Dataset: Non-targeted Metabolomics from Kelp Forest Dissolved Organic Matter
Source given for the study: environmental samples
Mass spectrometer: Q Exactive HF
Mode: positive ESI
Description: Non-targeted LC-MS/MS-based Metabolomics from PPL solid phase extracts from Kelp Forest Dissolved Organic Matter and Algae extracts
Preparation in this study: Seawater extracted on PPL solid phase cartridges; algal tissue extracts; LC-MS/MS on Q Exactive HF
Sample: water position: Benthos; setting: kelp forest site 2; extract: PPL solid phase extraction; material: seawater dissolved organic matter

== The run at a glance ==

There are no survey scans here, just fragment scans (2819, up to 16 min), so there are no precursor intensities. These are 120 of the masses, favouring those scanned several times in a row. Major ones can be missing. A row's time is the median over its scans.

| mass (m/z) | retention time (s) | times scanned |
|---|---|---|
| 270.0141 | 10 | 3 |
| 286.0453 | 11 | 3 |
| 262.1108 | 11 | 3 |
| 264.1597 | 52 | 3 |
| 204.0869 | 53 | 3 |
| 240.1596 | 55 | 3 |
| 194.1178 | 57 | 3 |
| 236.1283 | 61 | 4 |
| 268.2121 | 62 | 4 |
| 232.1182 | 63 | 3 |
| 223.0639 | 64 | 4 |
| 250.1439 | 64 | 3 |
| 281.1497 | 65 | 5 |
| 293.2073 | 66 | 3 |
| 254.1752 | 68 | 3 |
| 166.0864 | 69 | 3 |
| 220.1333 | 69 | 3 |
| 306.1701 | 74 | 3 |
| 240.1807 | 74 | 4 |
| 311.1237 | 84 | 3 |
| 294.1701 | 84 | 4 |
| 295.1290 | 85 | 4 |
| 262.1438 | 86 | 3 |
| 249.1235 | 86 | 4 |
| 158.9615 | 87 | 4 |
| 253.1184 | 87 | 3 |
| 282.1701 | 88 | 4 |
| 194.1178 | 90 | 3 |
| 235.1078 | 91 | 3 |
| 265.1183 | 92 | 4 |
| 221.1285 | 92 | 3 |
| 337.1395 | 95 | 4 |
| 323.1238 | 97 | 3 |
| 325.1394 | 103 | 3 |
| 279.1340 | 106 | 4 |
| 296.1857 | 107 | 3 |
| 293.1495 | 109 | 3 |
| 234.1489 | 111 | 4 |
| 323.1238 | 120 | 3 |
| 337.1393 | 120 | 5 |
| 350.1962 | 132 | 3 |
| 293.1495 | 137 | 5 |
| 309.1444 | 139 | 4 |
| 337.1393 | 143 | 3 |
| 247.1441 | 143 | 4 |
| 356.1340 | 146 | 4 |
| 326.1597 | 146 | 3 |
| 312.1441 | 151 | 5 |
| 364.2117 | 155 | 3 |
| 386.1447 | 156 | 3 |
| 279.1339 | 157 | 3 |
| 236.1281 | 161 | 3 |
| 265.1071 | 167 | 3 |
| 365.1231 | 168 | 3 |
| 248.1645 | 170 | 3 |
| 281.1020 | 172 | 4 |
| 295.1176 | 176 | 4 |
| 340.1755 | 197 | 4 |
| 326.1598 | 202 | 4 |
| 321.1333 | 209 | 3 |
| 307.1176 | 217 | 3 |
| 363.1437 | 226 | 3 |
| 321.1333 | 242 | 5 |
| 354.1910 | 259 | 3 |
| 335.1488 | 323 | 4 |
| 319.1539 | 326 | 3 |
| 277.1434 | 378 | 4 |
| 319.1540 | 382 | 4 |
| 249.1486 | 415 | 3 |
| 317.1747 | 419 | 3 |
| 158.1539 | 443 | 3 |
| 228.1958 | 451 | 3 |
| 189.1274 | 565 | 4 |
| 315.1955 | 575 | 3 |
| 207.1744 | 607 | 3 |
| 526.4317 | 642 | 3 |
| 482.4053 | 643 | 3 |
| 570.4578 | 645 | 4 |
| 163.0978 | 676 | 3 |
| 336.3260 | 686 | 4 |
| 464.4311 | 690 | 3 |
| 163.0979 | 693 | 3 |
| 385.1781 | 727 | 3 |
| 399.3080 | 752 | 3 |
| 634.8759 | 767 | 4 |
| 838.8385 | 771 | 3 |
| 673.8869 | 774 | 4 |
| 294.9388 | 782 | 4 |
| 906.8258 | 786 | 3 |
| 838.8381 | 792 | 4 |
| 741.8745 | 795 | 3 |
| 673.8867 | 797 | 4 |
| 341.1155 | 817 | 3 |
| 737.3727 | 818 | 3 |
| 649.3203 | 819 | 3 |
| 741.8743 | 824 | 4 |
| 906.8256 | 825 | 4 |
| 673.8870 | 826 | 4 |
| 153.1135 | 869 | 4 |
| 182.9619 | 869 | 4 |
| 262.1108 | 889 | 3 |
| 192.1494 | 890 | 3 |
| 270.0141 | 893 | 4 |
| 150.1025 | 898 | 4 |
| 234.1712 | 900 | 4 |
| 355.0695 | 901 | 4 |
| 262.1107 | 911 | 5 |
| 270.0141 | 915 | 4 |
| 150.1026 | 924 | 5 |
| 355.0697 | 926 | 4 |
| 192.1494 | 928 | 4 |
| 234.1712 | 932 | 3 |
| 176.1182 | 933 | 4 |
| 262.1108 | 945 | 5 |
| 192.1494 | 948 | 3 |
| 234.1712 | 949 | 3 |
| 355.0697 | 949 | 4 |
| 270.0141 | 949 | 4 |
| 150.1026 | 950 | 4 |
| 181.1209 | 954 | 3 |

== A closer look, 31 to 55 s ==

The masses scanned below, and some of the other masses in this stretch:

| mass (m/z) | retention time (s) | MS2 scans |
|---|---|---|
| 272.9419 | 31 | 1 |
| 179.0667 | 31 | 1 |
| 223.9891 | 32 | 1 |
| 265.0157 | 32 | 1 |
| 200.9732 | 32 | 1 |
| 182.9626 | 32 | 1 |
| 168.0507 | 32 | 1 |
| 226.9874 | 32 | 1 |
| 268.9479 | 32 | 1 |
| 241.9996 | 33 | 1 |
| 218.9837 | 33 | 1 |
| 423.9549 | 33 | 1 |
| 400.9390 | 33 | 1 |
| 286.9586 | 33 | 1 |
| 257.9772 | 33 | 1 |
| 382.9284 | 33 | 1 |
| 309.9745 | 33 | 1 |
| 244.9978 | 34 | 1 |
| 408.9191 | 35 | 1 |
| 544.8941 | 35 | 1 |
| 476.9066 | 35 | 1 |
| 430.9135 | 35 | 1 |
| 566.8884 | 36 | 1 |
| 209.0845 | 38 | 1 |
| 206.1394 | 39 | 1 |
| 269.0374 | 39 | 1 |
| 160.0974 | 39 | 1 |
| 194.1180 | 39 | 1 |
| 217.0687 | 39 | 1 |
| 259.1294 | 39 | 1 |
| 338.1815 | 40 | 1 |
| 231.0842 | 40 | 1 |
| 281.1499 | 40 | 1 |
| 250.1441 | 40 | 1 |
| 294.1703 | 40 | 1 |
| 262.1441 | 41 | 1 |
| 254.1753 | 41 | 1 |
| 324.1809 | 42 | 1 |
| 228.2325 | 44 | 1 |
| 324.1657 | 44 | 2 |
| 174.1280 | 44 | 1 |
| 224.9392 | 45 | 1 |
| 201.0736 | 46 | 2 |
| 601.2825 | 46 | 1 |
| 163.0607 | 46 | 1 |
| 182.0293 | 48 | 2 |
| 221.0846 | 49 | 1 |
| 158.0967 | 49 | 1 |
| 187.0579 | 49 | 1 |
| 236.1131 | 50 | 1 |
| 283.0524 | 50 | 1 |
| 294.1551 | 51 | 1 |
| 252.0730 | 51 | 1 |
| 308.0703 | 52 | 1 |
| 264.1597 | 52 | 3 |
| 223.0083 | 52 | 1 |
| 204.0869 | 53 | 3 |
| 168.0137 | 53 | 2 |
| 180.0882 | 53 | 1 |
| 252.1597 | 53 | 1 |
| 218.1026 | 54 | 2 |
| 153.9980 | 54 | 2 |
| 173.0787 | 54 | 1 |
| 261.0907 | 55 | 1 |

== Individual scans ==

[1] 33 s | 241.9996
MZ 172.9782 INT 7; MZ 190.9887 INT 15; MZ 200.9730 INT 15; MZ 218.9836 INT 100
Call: Likely inorganic or metal-containing ion.

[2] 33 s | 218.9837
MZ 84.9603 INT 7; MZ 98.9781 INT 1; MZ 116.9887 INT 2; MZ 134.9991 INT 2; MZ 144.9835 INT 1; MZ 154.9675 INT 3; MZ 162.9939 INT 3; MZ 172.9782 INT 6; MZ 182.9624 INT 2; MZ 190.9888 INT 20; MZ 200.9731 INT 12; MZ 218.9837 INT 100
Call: Tentative composition C7H4N2NaO3S+. The call may need more than this one scan.
Peaks: m/z 134.9991 C4H4N2NaS+ (loss of C3O3); m/z 162.9939 C5H4N2NaOS+ (loss of C2O2); m/z 190.9888 C6H4N2NaO2S+ (loss of CO); m/z 218.9837 precursor

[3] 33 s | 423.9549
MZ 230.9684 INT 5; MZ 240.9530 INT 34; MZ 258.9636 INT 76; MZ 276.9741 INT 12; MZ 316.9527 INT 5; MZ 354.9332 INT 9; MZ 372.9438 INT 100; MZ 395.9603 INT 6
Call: Likely inorganic or metal-containing ion.

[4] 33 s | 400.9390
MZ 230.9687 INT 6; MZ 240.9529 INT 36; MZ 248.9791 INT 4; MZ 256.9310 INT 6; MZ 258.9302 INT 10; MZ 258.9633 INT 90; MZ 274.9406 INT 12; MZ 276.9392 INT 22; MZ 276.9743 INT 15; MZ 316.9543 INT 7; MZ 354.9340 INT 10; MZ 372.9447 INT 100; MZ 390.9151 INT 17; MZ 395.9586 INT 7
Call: Likely inorganic or metal-containing ion.

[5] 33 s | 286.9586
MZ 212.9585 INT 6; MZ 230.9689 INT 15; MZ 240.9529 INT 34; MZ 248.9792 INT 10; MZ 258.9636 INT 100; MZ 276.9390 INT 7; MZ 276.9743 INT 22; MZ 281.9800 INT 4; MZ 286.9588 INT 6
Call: Likely inorganic or metal-containing ion.

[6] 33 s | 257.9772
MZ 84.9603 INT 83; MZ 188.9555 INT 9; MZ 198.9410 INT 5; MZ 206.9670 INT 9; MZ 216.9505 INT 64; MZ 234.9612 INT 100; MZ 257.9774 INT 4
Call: Likely inorganic or metal-containing ion.

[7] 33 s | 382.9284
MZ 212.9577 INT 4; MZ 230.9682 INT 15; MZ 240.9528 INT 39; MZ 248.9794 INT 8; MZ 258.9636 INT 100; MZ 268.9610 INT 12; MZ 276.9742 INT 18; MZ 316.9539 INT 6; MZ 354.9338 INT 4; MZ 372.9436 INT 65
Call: Likely inorganic or metal-containing ion.

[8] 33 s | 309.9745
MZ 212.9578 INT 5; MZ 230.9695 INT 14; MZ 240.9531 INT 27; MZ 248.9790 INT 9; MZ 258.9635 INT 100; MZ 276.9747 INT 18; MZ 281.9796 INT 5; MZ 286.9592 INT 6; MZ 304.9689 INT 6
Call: Likely inorganic or metal-containing ion.

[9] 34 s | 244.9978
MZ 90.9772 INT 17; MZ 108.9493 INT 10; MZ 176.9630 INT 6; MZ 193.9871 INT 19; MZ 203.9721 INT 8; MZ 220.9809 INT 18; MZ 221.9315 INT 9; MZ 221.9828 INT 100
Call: Likely inorganic or metal-containing ion.

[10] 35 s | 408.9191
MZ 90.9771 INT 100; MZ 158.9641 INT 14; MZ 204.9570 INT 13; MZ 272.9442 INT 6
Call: Likely inorganic or metal-containing ion.

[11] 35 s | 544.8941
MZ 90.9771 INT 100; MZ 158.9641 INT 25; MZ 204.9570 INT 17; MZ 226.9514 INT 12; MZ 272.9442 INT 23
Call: Likely inorganic or metal-containing ion.

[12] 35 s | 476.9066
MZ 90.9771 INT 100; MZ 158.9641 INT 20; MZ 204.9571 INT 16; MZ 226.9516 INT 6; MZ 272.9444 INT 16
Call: Likely inorganic or metal-containing ion.

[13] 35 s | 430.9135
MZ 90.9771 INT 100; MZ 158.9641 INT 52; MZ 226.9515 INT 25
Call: Likely salt cluster ion.

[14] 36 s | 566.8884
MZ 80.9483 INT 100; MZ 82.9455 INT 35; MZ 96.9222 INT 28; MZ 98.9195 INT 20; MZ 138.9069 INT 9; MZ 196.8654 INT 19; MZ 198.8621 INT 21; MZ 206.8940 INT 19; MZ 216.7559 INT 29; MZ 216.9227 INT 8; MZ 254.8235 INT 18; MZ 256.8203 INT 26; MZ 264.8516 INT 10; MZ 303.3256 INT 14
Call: Likely salt cluster ion.

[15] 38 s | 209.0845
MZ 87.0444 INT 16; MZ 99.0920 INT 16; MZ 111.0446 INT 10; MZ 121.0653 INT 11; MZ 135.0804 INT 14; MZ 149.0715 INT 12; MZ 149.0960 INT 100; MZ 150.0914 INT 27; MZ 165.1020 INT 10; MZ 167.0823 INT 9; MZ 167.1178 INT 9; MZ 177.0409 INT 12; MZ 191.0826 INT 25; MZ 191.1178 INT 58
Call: Small ions: 87.0444 C4H7O2+. No formula scored well. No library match.

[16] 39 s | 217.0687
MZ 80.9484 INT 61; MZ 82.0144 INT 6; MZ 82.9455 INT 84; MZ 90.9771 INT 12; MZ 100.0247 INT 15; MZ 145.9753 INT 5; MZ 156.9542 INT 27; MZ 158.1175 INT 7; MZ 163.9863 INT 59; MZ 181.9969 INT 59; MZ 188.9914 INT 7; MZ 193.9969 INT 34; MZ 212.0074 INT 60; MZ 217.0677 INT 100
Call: No formula scored well. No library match.

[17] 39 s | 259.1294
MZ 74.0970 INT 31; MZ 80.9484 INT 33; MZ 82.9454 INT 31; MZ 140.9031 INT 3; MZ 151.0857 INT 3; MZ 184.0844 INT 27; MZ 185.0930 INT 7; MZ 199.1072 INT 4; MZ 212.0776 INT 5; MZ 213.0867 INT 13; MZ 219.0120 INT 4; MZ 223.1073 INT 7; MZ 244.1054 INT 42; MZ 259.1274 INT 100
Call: Small ions: 74.0970 C4H12N+. No formula scored well. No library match.

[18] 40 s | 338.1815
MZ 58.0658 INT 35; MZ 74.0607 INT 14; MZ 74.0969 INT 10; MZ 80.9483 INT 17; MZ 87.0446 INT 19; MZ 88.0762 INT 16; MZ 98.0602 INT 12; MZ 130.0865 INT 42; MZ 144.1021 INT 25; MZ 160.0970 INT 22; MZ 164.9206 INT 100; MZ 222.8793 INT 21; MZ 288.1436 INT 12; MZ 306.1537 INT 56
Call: C14H28NO8+; most likely C14H27NO8 as [M+H]+. No structure assigned.

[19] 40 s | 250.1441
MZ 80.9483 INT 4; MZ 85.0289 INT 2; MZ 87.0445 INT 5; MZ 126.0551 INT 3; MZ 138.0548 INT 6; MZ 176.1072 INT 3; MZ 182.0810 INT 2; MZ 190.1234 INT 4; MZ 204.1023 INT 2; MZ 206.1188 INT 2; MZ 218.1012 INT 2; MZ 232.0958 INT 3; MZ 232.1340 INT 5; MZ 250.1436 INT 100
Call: Ion formula C14H20NO3+; adduct and structure open. This scan alone may not settle the call.
Peaks: m/z 85.0289 C4H5O2+; m/z 87.0445 C4H7O2+; m/z 126.0551 C6H8NO2+; m/z 138.0548 C7H8NO2+; m/z 176.1072 C11H14NO+ (loss of C3H6O2); m/z 182.0810 C9H12NO3+ (loss of C5H8); m/z 190.1234 C12H16NO+ (loss of C2H4O2); m/z 204.1023 C12H14NO2+ (loss of C2H6O); m/z 206.1188 C12H16NO2+ (loss of C2H4O); m/z 232.1340 C14H18NO2+ (loss of H2O); m/z 250.1436 precursor

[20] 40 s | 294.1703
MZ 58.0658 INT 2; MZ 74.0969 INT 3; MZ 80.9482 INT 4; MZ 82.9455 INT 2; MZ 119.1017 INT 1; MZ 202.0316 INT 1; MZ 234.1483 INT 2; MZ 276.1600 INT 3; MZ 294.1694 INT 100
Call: Tentative composition C16H24NO4+.

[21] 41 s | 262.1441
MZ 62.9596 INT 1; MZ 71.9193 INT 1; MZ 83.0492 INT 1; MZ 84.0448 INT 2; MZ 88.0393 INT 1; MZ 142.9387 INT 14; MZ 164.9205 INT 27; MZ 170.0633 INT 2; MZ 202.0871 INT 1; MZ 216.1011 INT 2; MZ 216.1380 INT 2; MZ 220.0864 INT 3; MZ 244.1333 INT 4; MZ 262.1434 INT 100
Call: Tentative composition C15H20NO3+. This scan alone may not settle the call.

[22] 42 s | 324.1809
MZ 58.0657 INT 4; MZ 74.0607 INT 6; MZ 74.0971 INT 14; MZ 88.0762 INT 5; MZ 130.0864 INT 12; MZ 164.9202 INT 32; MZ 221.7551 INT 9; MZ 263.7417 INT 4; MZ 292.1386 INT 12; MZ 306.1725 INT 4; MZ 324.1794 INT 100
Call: Small ions: 130.0864 C6H12NO2+, 88.0762 C4H10NO+, 74.0971 C4H12N+, 74.0607 C3H8NO+, 58.0657 C3H8N+. No formula scored well. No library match.

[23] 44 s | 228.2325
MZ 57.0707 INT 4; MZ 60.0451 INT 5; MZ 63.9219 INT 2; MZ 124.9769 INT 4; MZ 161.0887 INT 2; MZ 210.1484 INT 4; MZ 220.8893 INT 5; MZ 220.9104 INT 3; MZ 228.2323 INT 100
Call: Ion formula C14H30NO+; adduct and structure open. This scan alone may not settle the call.

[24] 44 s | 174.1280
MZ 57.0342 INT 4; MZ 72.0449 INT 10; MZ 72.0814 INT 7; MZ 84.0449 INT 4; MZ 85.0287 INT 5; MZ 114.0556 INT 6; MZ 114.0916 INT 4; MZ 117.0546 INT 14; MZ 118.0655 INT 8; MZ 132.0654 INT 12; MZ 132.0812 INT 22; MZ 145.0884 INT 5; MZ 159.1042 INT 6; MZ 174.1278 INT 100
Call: Ion formula C12H16N+; adduct and structure open.

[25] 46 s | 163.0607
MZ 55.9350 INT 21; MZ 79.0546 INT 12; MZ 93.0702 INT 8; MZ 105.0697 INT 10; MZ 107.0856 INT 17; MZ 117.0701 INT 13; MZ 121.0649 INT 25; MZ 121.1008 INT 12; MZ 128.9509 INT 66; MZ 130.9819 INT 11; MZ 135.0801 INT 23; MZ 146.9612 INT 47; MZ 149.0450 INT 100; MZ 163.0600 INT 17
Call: Small ions: 149.0450 C5H9O5+, 93.0702 C7H9+. No formula scored well. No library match.

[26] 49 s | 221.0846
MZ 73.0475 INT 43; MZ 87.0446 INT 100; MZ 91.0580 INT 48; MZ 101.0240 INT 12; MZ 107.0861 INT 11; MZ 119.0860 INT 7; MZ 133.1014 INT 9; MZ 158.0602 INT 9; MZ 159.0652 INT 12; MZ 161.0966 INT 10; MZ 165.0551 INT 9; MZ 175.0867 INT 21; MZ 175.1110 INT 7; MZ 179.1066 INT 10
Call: Small ions: 133.1014 C10H13+, 119.0860 C9H11+, 107.0861 C8H11+, 101.0240 C4H5O3+, 87.0446 C4H7O2+. No formula scored well. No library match.

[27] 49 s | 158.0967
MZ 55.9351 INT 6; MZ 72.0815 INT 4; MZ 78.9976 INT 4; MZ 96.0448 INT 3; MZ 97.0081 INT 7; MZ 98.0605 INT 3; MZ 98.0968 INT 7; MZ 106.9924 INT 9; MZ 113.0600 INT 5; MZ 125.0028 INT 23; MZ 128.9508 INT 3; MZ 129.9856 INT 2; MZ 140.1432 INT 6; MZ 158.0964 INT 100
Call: No formula scored well. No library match.

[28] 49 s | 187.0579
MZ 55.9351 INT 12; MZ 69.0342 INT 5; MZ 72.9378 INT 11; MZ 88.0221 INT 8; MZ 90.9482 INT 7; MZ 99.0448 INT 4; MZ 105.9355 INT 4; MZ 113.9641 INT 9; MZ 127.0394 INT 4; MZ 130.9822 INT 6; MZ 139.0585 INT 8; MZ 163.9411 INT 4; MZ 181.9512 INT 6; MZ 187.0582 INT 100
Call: Tentative composition C6H12NaO5+. Another ion of the same compound would help confirm this.

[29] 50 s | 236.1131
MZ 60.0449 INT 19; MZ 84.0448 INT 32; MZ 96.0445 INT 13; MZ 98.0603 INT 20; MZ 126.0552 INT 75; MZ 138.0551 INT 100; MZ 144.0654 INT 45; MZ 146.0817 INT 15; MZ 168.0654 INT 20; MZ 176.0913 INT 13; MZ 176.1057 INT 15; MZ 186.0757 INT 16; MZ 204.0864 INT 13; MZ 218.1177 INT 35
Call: Likely Methyl 2-acetamido-2-deoxy-glucopyranoside, COC1OC(CO)C(O)C(O)C1NC(C)=O or a close isomer (C9H17NO6, [M+H]+). Class: Organooxygen compounds.
Peaks: m/z 60.0449 C2H6NO+; m/z 84.0448 C4H6NO+; m/z 96.0445 C5H6NO+; m/z 98.0603 C5H8NO+; m/z 126.0552 C6H8NO2+; m/z 138.0551 C7H8NO2+; m/z 144.0654 C6H10NO3+ (loss of C3H8O3); m/z 146.0817 C6H12NO3+ (loss of C3H6O3); m/z 168.0654 C8H10NO3+; m/z 176.0913 C7H14NO4+ (loss of C2H4O2); m/z 186.0757 C8H12NO4+; m/z 204.0864 C8H14NO5+ (loss of CH4O)

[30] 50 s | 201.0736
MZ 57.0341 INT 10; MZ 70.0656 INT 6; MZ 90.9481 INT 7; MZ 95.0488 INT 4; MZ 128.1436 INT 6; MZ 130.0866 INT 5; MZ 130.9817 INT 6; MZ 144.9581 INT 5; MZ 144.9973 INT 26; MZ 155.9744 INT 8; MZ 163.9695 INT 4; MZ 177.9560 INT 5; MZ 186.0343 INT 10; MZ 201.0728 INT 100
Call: Small ions: 70.0656 C4H8N+, 57.0341 C3H5O+. Often a marker: 70.0656 (proline immonium); isomers are possible. No formula scored well. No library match.

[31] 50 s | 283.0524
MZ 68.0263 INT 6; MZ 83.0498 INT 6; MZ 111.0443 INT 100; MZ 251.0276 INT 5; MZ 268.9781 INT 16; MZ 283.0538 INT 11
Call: Tentative formulas, best first: C17H12ClO2+ 0.62. Assuming C17H12ClO2+: assigned ions: 111.0443 C6H7O2+, 83.0498 C5H7O+. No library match.

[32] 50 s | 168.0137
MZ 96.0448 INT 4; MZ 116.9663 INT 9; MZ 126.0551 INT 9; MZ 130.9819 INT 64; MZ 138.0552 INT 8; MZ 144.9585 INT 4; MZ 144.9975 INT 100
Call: Likely inorganic or metal-containing ion. This scan alone may not settle the call.

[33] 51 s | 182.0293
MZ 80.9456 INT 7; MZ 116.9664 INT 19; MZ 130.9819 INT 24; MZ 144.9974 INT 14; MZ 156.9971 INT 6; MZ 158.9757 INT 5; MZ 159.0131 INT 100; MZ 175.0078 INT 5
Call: Likely inorganic or metal-containing ion. This scan alone may not settle the call.

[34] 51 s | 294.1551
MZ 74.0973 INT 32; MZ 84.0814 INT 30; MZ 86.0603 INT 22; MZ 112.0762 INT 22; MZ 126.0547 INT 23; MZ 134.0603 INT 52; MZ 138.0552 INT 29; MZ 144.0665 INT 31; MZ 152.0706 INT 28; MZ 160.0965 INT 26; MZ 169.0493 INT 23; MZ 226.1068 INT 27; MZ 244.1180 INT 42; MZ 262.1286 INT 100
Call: C12H24NO7+; most likely C12H23NO7 as [M+H]+. No structure assigned.
Peaks: m/z 74.0973 C4H12N+; m/z 84.0814 C5H10N+; m/z 86.0603 C4H8NO+; m/z 112.0762 C6H10NO+; m/z 126.0547 C6H8NO2+; m/z 134.0603 C8H8NO+; m/z 138.0552 C7H8NO2+; m/z 144.0665 C6H10NO3+; m/z 152.0706 C8H10NO2+; m/z 160.0965 C7H14NO3+; m/z 244.1180 C11H18NO5+; m/z 262.1286 C11H20NO6+ (loss of CH4O)

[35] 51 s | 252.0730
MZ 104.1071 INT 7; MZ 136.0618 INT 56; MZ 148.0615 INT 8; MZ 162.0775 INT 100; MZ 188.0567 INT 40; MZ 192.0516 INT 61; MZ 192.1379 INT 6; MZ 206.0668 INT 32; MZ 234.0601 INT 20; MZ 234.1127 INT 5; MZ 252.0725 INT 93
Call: Likely 2-(9H-purin-6-ylamino)butanedioic acid, O=C(O)CC(Nc1ncnc2[nH]cnc12)C(=O)O (C9H9N5O4, [M+H]+).
Peaks: m/z 136.0618 C5H6N5+ protonated adenine; m/z 162.0775 C7H8N5+ (loss of C2H2O4); m/z 188.0567 C8H6N5O+ (loss of CH2O2 + H2O); m/z 192.0516 C7H6N5O2+ (*C(Nc1ncnc2[nH]cnc12)C(=O)O); m/z 252.0725 precursor
Possible structures for C9H9N5O4 [M+H]+ (probability): 2-(9H-purin-6-ylamino)butanedioic acid, O=C(O)CC(Nc1ncnc2[nH]cnc12)C(=O)O (70%); not listed (30%)

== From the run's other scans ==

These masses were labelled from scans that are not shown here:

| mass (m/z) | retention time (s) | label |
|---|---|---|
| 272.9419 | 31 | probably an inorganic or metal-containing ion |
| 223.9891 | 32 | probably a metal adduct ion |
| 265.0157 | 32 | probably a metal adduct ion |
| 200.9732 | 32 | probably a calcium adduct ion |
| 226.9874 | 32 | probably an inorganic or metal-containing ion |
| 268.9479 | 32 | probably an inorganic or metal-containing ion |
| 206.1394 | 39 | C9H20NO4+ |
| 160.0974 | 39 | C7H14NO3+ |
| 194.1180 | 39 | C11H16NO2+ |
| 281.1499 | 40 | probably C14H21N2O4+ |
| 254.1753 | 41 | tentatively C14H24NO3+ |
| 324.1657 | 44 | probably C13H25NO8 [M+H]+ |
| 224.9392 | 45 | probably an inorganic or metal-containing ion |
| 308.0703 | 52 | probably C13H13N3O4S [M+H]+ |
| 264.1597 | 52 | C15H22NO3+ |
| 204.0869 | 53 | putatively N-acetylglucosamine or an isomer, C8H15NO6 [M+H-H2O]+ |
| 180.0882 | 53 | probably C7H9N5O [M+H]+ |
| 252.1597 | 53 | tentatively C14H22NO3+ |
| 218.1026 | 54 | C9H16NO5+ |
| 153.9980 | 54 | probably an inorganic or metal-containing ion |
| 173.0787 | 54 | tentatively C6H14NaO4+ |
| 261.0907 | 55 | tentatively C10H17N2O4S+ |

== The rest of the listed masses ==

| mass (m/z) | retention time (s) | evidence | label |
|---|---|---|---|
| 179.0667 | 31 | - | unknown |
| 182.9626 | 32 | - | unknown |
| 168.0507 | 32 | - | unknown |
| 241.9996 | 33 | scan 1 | probably an inorganic or metal-containing ion |
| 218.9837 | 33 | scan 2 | tentatively C7H4N2NaO3S+ |
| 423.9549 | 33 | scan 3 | probably an inorganic or metal-containing ion |
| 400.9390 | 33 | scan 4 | probably an inorganic or metal-containing ion |
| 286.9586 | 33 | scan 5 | probably an inorganic or metal-containing ion |
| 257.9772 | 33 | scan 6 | probably an inorganic or metal-containing ion |
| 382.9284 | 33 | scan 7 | probably an inorganic or metal-containing ion |
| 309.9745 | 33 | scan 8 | probably an inorganic or metal-containing ion |
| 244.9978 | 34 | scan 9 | probably an inorganic or metal-containing ion |
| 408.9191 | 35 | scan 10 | probably an inorganic or metal-containing ion |
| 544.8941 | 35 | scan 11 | probably an inorganic or metal-containing ion |
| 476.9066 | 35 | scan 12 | probably an inorganic or metal-containing ion |
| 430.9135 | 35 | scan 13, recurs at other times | probably a salt cluster ion (perhaps background, or a peak's tail) |
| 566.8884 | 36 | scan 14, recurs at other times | probably a salt cluster ion (perhaps background, or a peak's tail) |
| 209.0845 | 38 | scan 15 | unknown |
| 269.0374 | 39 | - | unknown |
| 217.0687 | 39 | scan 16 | unknown |
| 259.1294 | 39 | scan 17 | unknown |
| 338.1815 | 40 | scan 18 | probably C14H27NO8 [M+H]+ |
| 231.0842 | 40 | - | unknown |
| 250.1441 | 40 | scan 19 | probably C14H20NO3+ |
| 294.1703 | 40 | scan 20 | tentatively C16H24NO4+ |
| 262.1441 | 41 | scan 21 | tentatively C15H20NO3+ |
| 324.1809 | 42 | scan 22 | unknown |
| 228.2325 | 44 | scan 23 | probably C14H30NO+ |
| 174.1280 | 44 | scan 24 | probably C12H16N+ |
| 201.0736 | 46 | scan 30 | unknown |
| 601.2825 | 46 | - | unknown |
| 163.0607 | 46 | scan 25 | unknown |
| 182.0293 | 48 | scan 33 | probably an inorganic or metal-containing ion |
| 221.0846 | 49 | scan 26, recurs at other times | unknown (perhaps background, or a peak's tail) |
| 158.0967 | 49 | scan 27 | unknown |
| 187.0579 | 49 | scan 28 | tentatively C6H12NaO5+ |
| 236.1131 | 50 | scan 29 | likely Methyl 2-acetamido-2-deoxy-glucopyranoside or an isomer, C9H17NO6 [M+H]+ |
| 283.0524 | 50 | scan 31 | unknown |
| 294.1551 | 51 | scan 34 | probably C12H23NO7 [M+H]+ |
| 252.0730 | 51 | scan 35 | likely 2-(9H-purin-6-ylamino)butanedioic acid, C9H9N5O4 [M+H]+ |
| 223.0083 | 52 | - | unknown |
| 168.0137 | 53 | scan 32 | probably an inorganic or metal-containing ion |